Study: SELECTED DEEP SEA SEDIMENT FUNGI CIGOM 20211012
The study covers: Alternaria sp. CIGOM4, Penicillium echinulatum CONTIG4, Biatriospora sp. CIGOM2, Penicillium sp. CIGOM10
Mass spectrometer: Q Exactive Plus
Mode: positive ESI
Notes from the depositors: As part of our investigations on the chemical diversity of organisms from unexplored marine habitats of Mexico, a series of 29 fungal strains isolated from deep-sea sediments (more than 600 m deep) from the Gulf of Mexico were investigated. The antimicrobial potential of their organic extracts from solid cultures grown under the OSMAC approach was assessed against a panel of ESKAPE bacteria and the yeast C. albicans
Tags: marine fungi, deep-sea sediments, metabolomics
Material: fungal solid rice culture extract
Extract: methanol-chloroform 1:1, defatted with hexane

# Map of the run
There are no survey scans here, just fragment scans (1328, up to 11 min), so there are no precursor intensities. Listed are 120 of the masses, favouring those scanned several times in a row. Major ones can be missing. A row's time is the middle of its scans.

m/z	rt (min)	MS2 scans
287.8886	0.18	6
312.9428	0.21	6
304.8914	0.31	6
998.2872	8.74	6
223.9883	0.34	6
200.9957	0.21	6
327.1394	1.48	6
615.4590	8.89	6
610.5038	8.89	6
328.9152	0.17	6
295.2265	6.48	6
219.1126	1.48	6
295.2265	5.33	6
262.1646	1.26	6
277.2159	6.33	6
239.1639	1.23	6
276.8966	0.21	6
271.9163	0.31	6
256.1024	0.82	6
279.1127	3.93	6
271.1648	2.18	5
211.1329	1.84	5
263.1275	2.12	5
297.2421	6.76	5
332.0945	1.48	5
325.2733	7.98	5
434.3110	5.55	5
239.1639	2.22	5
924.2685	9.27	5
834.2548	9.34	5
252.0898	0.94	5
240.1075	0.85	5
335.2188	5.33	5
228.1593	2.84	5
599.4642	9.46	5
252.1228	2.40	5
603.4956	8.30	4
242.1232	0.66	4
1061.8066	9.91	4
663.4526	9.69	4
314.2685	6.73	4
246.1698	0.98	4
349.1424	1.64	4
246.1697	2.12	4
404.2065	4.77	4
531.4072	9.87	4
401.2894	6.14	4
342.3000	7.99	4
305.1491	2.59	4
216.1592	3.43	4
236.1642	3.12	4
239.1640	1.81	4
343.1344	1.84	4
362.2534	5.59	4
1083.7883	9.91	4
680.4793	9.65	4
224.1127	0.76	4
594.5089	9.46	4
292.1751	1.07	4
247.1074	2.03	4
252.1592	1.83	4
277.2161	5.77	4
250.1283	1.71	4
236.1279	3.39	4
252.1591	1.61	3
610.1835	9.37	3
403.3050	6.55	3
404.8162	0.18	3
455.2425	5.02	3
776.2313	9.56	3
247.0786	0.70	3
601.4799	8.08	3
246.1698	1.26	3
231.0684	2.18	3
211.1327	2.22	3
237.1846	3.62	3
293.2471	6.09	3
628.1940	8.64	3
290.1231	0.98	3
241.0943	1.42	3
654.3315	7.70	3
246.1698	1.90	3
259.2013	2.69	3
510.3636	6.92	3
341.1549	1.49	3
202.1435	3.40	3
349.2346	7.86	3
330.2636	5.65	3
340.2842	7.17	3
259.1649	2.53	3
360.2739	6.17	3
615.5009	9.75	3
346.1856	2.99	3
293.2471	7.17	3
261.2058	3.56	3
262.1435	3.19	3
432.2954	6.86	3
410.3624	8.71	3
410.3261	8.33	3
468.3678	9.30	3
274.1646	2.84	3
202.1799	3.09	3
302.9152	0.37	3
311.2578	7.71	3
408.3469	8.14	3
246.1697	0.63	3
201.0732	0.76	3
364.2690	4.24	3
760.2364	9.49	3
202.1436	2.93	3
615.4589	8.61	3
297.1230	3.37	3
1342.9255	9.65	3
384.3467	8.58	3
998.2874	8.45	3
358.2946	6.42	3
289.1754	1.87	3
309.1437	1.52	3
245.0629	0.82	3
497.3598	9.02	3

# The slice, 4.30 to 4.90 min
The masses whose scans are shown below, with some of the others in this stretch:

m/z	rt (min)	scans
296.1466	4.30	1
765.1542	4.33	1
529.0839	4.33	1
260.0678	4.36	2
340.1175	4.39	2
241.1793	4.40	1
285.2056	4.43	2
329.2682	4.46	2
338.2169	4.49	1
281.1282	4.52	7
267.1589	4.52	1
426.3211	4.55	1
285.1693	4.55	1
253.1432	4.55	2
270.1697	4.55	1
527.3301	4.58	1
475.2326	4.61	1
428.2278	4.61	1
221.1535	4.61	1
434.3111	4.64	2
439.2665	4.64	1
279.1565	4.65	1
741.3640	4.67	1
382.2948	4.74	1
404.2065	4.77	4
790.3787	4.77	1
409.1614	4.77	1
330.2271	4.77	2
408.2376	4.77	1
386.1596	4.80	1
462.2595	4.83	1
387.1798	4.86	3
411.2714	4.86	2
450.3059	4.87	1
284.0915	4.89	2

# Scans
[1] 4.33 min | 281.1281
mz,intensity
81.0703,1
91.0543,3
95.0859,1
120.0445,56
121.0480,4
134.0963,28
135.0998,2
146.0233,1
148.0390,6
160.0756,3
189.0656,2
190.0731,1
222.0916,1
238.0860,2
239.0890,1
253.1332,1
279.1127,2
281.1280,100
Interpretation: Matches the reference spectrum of cyclopeptine. Formula C17H16N2O2, ion [M+H]+, structure CN1C(=O)c2ccccc2N=C(O)C1Cc1ccccc1.
Peak assignments: 91.0543 = C7H7+ benzyl/tropylium | 120.0445 = C7H6NO+ | 134.0963 = C9H12N+ | 148.0390 = C8H6NO2+ | 160.0756 = C10H10NO+ | 189.0656 = C10H9N2O2+ (piece *C1C(O)=Nc2ccccc2C(=O)N1C) | 222.0916 = C15H12NO+ | 238.0860 = C15H12NO2+ | 253.1332 = C16H17N2O+ | 281.1280 = C17H17N2O2+ (precursor)

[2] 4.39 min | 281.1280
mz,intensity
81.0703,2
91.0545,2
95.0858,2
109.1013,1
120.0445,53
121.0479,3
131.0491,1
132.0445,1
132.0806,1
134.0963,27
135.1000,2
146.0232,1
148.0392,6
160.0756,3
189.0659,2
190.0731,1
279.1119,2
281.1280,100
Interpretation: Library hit: cyclopeptine; C17H16N2O2; [M+H]+; CN1C(=O)c2ccccc2N=C(O)C1Cc1ccccc1.
Peak assignments: 91.0545 = C7H7+ benzyl/tropylium | 120.0445 = C7H6NO+ | 131.0491 = C9H7O+ | 132.0445 = C8H6NO+ | 132.0806 = C9H10N+ | 134.0963 = C9H12N+ | 148.0392 = C8H6NO2+ | 160.0756 = C10H10NO+ | 189.0659 = C10H9N2O2+ (piece *C1C(O)=Nc2ccccc2C(=O)N1C) | 281.1280 = C17H17N2O2+ (precursor)

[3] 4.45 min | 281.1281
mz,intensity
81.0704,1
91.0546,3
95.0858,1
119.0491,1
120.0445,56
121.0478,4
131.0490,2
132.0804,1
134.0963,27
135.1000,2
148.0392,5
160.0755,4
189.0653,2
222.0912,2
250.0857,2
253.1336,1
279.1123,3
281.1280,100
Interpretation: cyclopeptine, C17H16N2O2, [M+H]+, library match (level 2). SMILES C1(Cc2ccccc2)C(O)=Nc2ccccc2C(=O)N1C.
Peak assignments: 91.0546 = C7H7+ benzyl/tropylium | 120.0445 = C7H6NO+ | 131.0490 = C9H7O+ | 132.0804 = C9H10N+ | 134.0963 = C9H12N+ | 148.0392 = C8H6NO2+ | 160.0755 = C10H10NO+ | 189.0653 = C10H9N2O2+ (piece *C1C(O)=Nc2ccccc2C(=O)N1C) | 222.0912 = C15H12NO+ | 250.0857 = C16H12NO2+ | 253.1336 = C16H17N2O+ | 281.1280 = C17H17N2O2+ (precursor)

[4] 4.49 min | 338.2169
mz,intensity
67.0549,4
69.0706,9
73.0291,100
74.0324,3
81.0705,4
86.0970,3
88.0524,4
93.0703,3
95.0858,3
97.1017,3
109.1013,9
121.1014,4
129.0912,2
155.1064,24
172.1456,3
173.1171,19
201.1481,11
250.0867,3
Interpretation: Ion formula probably C15H32NO7+.
Peak assignments: 69.0706 = C5H9+ | 73.0291 = C3H5O2+ | 109.1013 = C8H13+ | 155.1064 = C9H15O2+ | 173.1171 = C9H17O3+ | 201.1481 = C11H21O3+

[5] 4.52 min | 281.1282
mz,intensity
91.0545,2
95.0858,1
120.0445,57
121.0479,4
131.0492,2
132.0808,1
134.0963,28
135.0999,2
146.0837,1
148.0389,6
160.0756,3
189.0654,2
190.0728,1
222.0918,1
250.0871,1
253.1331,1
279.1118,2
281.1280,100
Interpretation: C17H16N2O2, seen as [M+H]+. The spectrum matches cyclopeptine, CN1C(=O)c2ccccc2N=C(O)C1Cc1ccccc1 (MSI level 2).
Peak assignments: 91.0545 = C7H7+ benzyl/tropylium | 120.0445 = C7H6NO+ | 131.0492 = C9H7O+ | 134.0963 = C9H12N+ | 148.0389 = C8H6NO2+ | 160.0756 = C10H10NO+ | 189.0654 = C10H9N2O2+ (piece *C1C(O)=Nc2ccccc2C(=O)N1C) | 222.0918 = C15H12NO+ | 250.0871 = C16H12NO2+ | 281.1280 = C17H17N2O2+ (precursor)

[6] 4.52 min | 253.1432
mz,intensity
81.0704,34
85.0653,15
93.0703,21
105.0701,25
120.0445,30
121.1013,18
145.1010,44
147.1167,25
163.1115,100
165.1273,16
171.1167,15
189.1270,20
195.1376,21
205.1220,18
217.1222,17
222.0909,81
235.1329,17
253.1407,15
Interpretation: Composition C14H21O4+; not identified further.
Peak assignments: 81.0704 = C6H9+ | 85.0653 = C5H9O+ | 93.0703 = C7H9+ | 105.0701 = C8H9+ | 145.1010 = C11H13+ | 147.1167 = C11H15+ | 163.1115 = C11H15O+ | 165.1273 = C11H17O+ | 171.1167 = C13H15+ | 189.1270 = C13H17O+ | 195.1376 = C12H19O2+ | 205.1220 = C13H17O2+ | 217.1222 = C14H17O2+ | 235.1329 = C14H19O3+

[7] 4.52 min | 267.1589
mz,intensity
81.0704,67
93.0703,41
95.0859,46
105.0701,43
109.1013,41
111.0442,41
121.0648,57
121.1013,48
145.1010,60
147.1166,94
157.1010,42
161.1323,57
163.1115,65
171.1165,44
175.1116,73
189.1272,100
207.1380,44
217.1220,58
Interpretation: Composition C15H23O4+; not identified further.
Peak assignments: 81.0704 = C6H9+ | 93.0703 = C7H9+ | 95.0859 = C7H11+ | 105.0701 = C8H9+ | 109.1013 = C8H13+ | 111.0442 = C6H7O2+ | 121.0648 = C8H9O+ | 145.1010 = C11H13+ | 147.1166 = C11H15+ | 157.1010 = C12H13+ | 161.1323 = C12H17+ | 163.1115 = C11H15O+ | 171.1165 = C13H15+ | 175.1116 = C12H15O+ | 189.1272 = C13H17O+ | 207.1380 = C13H19O2+ | 217.1220 = C14H17O2+

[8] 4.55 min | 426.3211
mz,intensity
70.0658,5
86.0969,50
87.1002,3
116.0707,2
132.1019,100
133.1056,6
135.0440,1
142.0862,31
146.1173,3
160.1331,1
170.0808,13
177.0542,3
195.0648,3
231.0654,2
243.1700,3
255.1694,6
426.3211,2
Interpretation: C24H44NO5+; most likely C24H43NO5 as [M+H]+. No structure assigned. Class: Carboxylic acids and derivatives.
Peak assignments: 70.0658 = C4H8N+ | 86.0969 = C5H12N+ | 132.1019 = C6H14NO2+ | 142.0862 = C7H12NO2+ | 170.0808 = C8H12NO3+ | 426.3211 = C24H44NO5+ (precursor)

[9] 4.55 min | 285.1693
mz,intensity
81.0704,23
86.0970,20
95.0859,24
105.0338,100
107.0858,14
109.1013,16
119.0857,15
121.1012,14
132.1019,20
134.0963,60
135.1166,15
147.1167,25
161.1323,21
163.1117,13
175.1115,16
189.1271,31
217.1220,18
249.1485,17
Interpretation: Losses from the precursor: 2 H2O to 249.1485. By mass alone: 163.1117 C11H15O+, 161.1323 C12H17+, 147.1167 C11H15+, 134.0963 C9H12N+, 132.1019 C6H14NO2+, 119.0857 C9H11+, 109.1013 C8H13+, 107.0858 C8H11+, 95.0859 C7H11+, 86.0970 C5H12N+, 81.0704 C6H9+. Possible markers: 86.0970 (leucine or isoleucine immonium).

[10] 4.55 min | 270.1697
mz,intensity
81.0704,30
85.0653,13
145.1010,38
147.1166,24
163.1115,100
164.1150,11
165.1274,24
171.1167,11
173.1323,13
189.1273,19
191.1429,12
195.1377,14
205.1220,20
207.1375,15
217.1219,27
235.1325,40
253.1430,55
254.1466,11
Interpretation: C14H24NO4+; most likely C14H20O4 as [M+NH4]+. No structure assigned.
Peak assignments: 81.0704 = C6H9+ | 85.0653 = C5H9O+ | 145.1010 = C11H13+ | 147.1166 = C11H15+ | 163.1115 = C11H15O+ | 165.1274 = C11H17O+ | 171.1167 = C13H15+ | 173.1323 = C13H17+ | 189.1273 = C13H17O+ | 191.1429 = C13H19O+ | 195.1377 = C12H19O2+ | 205.1220 = C13H17O2+ | 207.1375 = C13H19O2+ | 217.1219 = C14H17O2+ | 235.1325 = C14H19O3+ | 253.1430 = C14H21O4+

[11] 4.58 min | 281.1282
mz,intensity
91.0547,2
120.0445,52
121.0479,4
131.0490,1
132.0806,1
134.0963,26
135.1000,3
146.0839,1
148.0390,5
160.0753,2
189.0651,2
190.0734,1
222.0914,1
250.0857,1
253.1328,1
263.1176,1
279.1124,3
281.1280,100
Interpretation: [M+H]+, C17H16N2O2, c1ccccc1CC1C(O)=Nc2ccccc2C(=O)N1C, cyclopeptine [level 2] No standard was run, so an isomer is possible.
Peak assignments: 91.0547 = C7H7+ benzyl/tropylium | 120.0445 = C7H6NO+ | 131.0490 = C9H7O+ | 132.0806 = C9H10N+ | 134.0963 = C9H12N+ | 148.0390 = C8H6NO2+ | 160.0753 = C10H10NO+ | 222.0914 = C15H12NO+ | 250.0857 = C16H12NO2+ | 263.1176 = C17H15N2O+ | 281.1280 = C17H17N2O2+ (precursor)

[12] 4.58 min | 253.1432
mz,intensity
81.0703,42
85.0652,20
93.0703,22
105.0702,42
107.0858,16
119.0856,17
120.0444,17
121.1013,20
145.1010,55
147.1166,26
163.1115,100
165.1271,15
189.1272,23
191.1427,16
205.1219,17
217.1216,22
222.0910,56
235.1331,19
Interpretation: Appears at about the same time as scan 10, and the two masses fit one molecule, C14H20O4, as [M+NH4]+ there and [M+H]+ here. That would make the ion C14H21O4+.
Peak assignments: 81.0703 = C6H9+ | 85.0652 = C5H9O+ | 93.0703 = C7H9+ | 105.0702 = C8H9+ | 107.0858 = C8H11+ | 119.0856 = C9H11+ | 145.1010 = C11H13+ | 147.1166 = C11H15+ | 163.1115 = C11H15O+ | 165.1271 = C11H17O+ | 189.1272 = C13H17O+ | 191.1427 = C13H19O+ | 205.1219 = C13H17O2+ | 235.1331 = C14H19O3+

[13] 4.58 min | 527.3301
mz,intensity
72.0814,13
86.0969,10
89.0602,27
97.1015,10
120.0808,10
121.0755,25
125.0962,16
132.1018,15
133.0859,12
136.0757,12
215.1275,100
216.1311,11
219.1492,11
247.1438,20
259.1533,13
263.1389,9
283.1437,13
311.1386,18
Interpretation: By mass alone: 136.0757 C8H10NO+, 133.0859 C6H13O3+, 132.1018 C6H14NO2+, 125.0962 C8H13O+, 120.0808 C8H10N+, 97.1015 C7H13+, 89.0602 C4H9O2+, 86.0969 C5H12N+. Possible markers: 89.0602 (polyethylene glycol unit).

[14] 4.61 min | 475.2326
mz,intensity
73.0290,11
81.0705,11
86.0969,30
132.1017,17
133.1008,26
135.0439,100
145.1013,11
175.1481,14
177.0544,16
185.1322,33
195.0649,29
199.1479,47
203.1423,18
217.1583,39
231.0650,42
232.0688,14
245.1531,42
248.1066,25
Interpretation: By mass alone: 145.1013 C11H13+, 132.1017 C6H14NO2+, 86.0969 C5H12N+. Possible markers: 86.0969 (leucine or isoleucine immonium).

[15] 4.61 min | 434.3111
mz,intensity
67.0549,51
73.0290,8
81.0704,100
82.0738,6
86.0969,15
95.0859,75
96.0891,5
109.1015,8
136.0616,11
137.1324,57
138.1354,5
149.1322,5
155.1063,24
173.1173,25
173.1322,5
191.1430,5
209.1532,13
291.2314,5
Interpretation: Ranked ion formulas (unconfirmed): C22H44NO7+ 0.57. Under C22H44NO7+: assigned ions: 291.2314 C19H31O2+, 209.1532 C13H21O2+, 191.1430 C13H19O+, 173.1322 C13H17+, 173.1173 C9H17O3+, 155.1063 C9H15O2+, 149.1322 C11H17+, 137.1324 C10H17+, 109.1015 C8H13+, 95.0859 C7H11+, 81.0704 C6H9+, 73.0290 C3H5O2+, 67.0549 C5H7+.

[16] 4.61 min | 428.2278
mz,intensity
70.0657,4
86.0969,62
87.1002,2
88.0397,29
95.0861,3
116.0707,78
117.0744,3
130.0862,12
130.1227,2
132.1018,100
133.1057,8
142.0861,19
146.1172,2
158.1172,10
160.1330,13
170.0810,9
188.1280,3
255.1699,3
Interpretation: Ranked ion formulas (unconfirmed): C21H34NO8+ 0.76. Under C21H34NO8+: assigned ions: 170.0810 C8H12NO3+, 160.1330 C8H18NO2+, 158.1172 C8H16NO2+.

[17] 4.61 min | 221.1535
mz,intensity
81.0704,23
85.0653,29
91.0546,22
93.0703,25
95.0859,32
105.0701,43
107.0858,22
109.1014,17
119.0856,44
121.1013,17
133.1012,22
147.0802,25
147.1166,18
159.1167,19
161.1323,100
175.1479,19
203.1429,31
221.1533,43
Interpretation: Composition C14H21O2+; not identified further.
Peak assignments: 81.0704 = C6H9+ | 85.0653 = C5H9O+ | 91.0546 = C7H7+ | 93.0703 = C7H9+ | 95.0859 = C7H11+ | 105.0701 = C8H9+ | 107.0858 = C8H11+ | 109.1014 = C8H13+ | 119.0856 = C9H11+ | 133.1012 = C10H13+ | 147.0802 = C10H11O+ | 147.1166 = C11H15+ | 159.1167 = C12H15+ | 161.1323 = C12H17+ | 175.1479 = C13H19+ | 203.1429 = C14H19O+ | 221.1533 = C14H21O2+ (precursor)

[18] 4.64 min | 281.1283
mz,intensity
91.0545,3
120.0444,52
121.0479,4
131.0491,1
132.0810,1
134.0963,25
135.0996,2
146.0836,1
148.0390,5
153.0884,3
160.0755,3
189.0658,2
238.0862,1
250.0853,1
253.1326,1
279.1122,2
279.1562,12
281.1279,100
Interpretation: Neutral formula C17H16N2O2 ([M+H]+); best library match cyclopeptine, SMILES CN1C(=O)c2ccccc2N=C(O)C1Cc1ccccc1.
Peak assignments: 91.0545 = C7H7+ benzyl/tropylium | 120.0444 = C7H6NO+ | 131.0491 = C9H7O+ | 134.0963 = C9H12N+ | 148.0390 = C8H6NO2+ | 160.0755 = C10H10NO+ | 189.0658 = C10H9N2O2+ (piece *C1C(O)=Nc2ccccc2C(=O)N1C) | 238.0862 = C15H12NO2+ | 281.1279 = C17H17N2O2+ (precursor)

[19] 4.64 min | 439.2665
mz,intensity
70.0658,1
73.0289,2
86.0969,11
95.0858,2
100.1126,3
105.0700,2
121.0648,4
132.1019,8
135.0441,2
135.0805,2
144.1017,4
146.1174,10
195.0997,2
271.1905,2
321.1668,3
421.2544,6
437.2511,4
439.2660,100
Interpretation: By mass alone: 146.1174 C7H16NO2+, 144.1017 C7H14NO2+, 135.0805 C9H11O+, 132.1019 C6H14NO2+, 121.0648 C8H9O+, 105.0700 C8H9+, 100.1126 C6H14N+, 95.0858 C7H11+, 86.0969 C5H12N+, 73.0289 C3H5O2+. Possible markers: 86.0969 (leucine or isoleucine immonium).

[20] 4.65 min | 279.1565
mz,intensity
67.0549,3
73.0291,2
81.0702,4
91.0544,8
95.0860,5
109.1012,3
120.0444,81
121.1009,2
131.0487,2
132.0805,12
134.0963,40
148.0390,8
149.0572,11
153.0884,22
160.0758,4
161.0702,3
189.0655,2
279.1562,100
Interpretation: By mass alone: 134.0963 C9H12N+, 95.0860 C7H11+.

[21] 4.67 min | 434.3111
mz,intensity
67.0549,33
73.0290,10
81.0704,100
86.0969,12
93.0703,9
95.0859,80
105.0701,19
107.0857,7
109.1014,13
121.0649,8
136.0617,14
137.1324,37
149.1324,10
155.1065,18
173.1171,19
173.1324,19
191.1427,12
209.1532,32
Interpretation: Ranked ion formulas (unconfirmed): C22H44NO7+ 0.62. Under C22H44NO7+: fragments: 209.1532 C13H21O2+, 191.1427 C13H19O+, 173.1324 C13H17+, 173.1171 C9H17O3+, 155.1065 C9H15O2+, 149.1324 C11H17+, 137.1324 C10H17+, 121.0649 C8H9O+, 109.1014 C8H13+, 107.0857 C8H11+, 105.0701 C8H9+, 95.0859 C7H11+, 93.0703 C7H9+, 81.0704 C6H9+, 73.0290 C3H5O2+, 67.0549 C5H7+.

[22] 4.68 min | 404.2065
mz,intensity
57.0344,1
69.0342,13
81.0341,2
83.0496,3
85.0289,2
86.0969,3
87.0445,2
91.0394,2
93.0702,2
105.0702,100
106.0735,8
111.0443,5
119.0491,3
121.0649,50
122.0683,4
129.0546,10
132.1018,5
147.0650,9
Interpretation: C22H30NO6+; most likely C22H26O6 as [M+NH4]+. No structure assigned.
Ranked candidates for C22H26O6 [M+NH4]+: Cc1ccc(C2OC3COC(c4ccc(C)cc4)OC3C(C(O)CO)O2)cc1: 0.47 | Cc1ccc(C2OCC(C(O)C(O)C3COC(c4ccc(C)cc4)O3)O2)cc1: 0.09 | Cc1ccccc1C1OC2COC(c3ccccc3C)OC2C(C(O)CO)O1: 0.04 | Cc1ccc(C2OCC(C3OC(c4ccc(C)cc4)OC3C(O)CO)O2)cc1: 0.03 | something else: 0.37
Peak assignments: 69.0342 = C4H5O+ | 105.0702 = C8H9+ | 111.0443 = C6H7O2+ | 121.0649 = C8H9O+ | 129.0546 = C6H9O3+ | 147.0650 = C6H11O4+

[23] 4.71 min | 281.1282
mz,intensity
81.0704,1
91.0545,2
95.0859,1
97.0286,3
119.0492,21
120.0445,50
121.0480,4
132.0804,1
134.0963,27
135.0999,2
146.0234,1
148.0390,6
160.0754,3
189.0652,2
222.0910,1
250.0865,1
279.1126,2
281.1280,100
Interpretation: Formula C17H16N2O2, ion [M+H]+. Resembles cyclopeptine (CN1C(=O)c2ccccc2N=C(O)C1Cc1ccccc1) but not peak for peak; possibly an isomer.
Peak assignments: 91.0545 = C7H7+ | 120.0445 = C7H6NO+ | 134.0963 = C9H12N+ | 148.0390 = C8H6NO2+ | 160.0754 = C10H10NO+ | 189.0652 = C10H9N2O2+ | 222.0910 = C15H12NO+ | 250.0865 = C16H12NO2+ | 281.1280 = C17H17N2O2+ (precursor)

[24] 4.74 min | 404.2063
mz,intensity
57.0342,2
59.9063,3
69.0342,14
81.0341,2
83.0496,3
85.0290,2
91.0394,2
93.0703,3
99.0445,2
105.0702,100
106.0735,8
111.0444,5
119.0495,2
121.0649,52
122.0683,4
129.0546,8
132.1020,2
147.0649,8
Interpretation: C22H30NO6+; most likely C22H26O6 as [M+NH4]+. No structure assigned.
Ranked candidates for C22H26O6 [M+NH4]+: Cc1ccc(C2OC3COC(c4ccc(C)cc4)OC3C(C(O)CO)O2)cc1: 0.47 | Cc1ccc(C2OCC(C(O)C(O)C3COC(c4ccc(C)cc4)O3)O2)cc1: 0.09 | Cc1ccccc1C1OC2COC(c3ccccc3C)OC2C(C(O)CO)O1: 0.04 | Cc1ccc(C2OCC(C3OC(c4ccc(C)cc4)OC3C(O)CO)O2)cc1: 0.03 | something else: 0.37
Peak assignments: 69.0342 = C4H5O+ | 105.0702 = C8H9+ | 111.0444 = C6H7O2+ | 121.0649 = C8H9O+ | 129.0546 = C6H9O3+ | 147.0649 = C6H11O4+

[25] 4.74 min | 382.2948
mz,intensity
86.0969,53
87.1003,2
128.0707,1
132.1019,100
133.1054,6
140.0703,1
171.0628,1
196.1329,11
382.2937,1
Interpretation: Composition C22H40NO4+; not identified further.
Peak assignments: 86.0969 = C5H12N+ | 132.1019 = C6H14NO2+ | 196.1329 = C11H18NO2+ | 382.2937 = C22H40NO4+ (precursor)

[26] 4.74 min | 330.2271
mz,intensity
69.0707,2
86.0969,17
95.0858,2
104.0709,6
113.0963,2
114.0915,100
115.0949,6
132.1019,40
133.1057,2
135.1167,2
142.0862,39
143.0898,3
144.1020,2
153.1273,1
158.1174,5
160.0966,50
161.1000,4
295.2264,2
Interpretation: C17H32NO5+; most likely C17H31NO5 as [M+H]+. No structure assigned.
Peak assignments: 86.0969 = C5H12N+ | 104.0709 = C4H10NO2+ | 114.0915 = C6H12NO+ | 132.1019 = C6H14NO2+ | 142.0862 = C7H12NO2+ | 158.1174 = C8H16NO2+ | 160.0966 = C7H14NO3+

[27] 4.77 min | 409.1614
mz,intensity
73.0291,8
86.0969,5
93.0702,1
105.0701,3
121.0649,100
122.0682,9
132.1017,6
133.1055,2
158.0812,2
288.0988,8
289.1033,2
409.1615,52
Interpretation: Appears at about the same time as scan 22, and together they fit one molecule, C22H26O6, as [M+NH4]+ there and [M+Na]+ here. [M+Na]+ of C22H26O6; best candidate, uncertain: Cc1ccc(C2OC3COC(c4ccc(C)cc4)OC3C(C(O)CO)O2)cc1. Another ion of the same compound would help confirm this.
Peak assignments: 73.0291 = C3H5O2+ | 121.0649 = C8H9O+ | 409.1615 = C22H26NaO6+ (precursor)

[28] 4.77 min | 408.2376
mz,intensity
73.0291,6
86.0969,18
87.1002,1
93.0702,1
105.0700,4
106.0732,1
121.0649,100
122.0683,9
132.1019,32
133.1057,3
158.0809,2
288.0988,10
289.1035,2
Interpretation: Ion formula probably C22H34NO6+.
Peak assignments: 73.0291 = C3H5O2+ | 86.0969 = C5H12N+ | 121.0649 = C8H9O+ | 132.1019 = C6H14NO2+

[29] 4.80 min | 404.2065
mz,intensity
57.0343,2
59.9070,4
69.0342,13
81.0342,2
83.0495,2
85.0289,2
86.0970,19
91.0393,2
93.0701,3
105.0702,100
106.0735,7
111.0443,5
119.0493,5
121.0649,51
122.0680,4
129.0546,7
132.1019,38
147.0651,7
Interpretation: Comes out with scan 27, and the two masses fit one molecule, C22H26O6, as [M+Na]+ there and [M+NH4]+ here. The ion is then C22H30NO6+.
Peak assignments: 69.0342 = C4H5O+ | 105.0702 = C8H9+ | 111.0443 = C6H7O2+ | 119.0493 = C8H7O+ | 121.0649 = C8H9O+ | 129.0546 = C6H9O3+ | 147.0651 = C6H11O4+

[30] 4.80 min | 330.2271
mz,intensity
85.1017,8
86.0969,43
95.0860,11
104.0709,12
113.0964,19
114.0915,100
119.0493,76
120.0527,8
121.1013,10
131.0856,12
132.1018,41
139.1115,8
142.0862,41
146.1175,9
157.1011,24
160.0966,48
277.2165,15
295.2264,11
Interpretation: C17H32NO5+; most likely C17H31NO5 as [M+H]+. No structure assigned. Class: Carboxylic acids and derivatives. This scan alone may not settle the call.
Peak assignments: 85.1017 = C6H13+ | 86.0969 = C5H12N+ | 95.0860 = C7H11+ | 104.0709 = C4H10NO2+ | 113.0964 = C7H13O+ | 114.0915 = C6H12NO+ | 119.0493 = C8H7O+ | 131.0856 = C10H11+ | 132.1018 = C6H14NO2+ | 139.1115 = C9H15O+ | 142.0862 = C7H12NO2+ | 146.1175 = C7H16NO2+ | 157.1011 = C12H13+ | 160.0966 = C7H14NO3+

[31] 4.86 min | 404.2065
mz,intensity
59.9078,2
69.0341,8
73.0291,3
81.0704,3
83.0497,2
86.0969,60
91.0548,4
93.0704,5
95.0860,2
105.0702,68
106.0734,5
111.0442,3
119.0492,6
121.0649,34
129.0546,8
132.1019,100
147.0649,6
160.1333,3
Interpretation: Elutes with scan 27, and the two masses fit one molecule, C22H26O6, as [M+Na]+ there and [M+NH4]+ here. So this ion is probably C22H30NO6+.
Peak assignments: 69.0341 = C4H5O+ | 86.0969 = C5H12N+ | 93.0704 = C7H9+ | 105.0702 = C8H9+ | 119.0492 = C8H7O+ | 121.0649 = C8H9O+ | 129.0546 = C6H9O3+ | 132.1019 = C6H14NO2+ | 147.0649 = C6H11O4+

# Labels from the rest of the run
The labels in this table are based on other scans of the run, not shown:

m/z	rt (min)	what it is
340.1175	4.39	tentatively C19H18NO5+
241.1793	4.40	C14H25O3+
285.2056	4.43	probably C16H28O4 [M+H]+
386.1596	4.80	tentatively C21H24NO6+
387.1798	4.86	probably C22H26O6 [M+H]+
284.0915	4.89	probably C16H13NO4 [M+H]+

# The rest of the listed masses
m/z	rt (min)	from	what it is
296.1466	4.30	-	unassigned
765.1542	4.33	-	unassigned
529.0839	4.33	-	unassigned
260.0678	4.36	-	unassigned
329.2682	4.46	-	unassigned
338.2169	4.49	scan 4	tentatively C15H32NO7+
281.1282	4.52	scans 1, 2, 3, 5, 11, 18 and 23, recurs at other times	putatively cyclopeptine, C17H16N2O2 [M+H]+ (perhaps background, or a peak's tail)
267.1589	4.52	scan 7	C15H23O4+
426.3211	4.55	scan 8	probably C24H43NO5 [M+H]+
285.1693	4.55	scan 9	unassigned
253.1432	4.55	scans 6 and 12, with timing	probably [M+H]+ of the molecule that gives 270.1697 (C14H20O4)
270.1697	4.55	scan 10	probably C14H20O4 [M+NH4]+
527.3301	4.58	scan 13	unassigned
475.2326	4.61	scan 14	unassigned
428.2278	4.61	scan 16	unassigned
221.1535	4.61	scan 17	C14H21O2+
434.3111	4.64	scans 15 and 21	unassigned
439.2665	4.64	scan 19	unassigned
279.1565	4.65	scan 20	unassigned
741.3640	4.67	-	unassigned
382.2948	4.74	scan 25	C22H40NO4+
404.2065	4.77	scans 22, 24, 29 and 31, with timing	probably [M+NH4]+ of the molecule that gives 409.1614 (C22H26O6)
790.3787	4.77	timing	probably [2M+NH4]+ of the molecule that gives 409.1614 (C22H26O6)
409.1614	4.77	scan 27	tentatively Cc1ccc(C2OC3COC(c4ccc(C)cc4)OC3C(C(O)CO)O2)cc1, C22H26O6 [M+Na]+
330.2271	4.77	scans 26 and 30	probably C17H31NO5 [M+H]+
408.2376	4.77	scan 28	tentatively C22H34NO6+
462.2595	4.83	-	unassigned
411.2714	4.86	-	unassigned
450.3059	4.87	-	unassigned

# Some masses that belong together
- At 4.55 min, 2 masses probably come from one molecule, C14H20O4: 270.1697 [M+NH4]+ and 253.1432 [M+H]+.
- At 4.77 min, 3 masses probably come from one molecule, tentatively Cc1ccc(C2OC3COC(c4ccc(C)cc4)OC3C(C(O)CO)O2)cc1 (C22H26O6): 409.1614 [M+Na]+, 404.2065 [M+NH4]+ and 790.3787 [2M+NH4]+.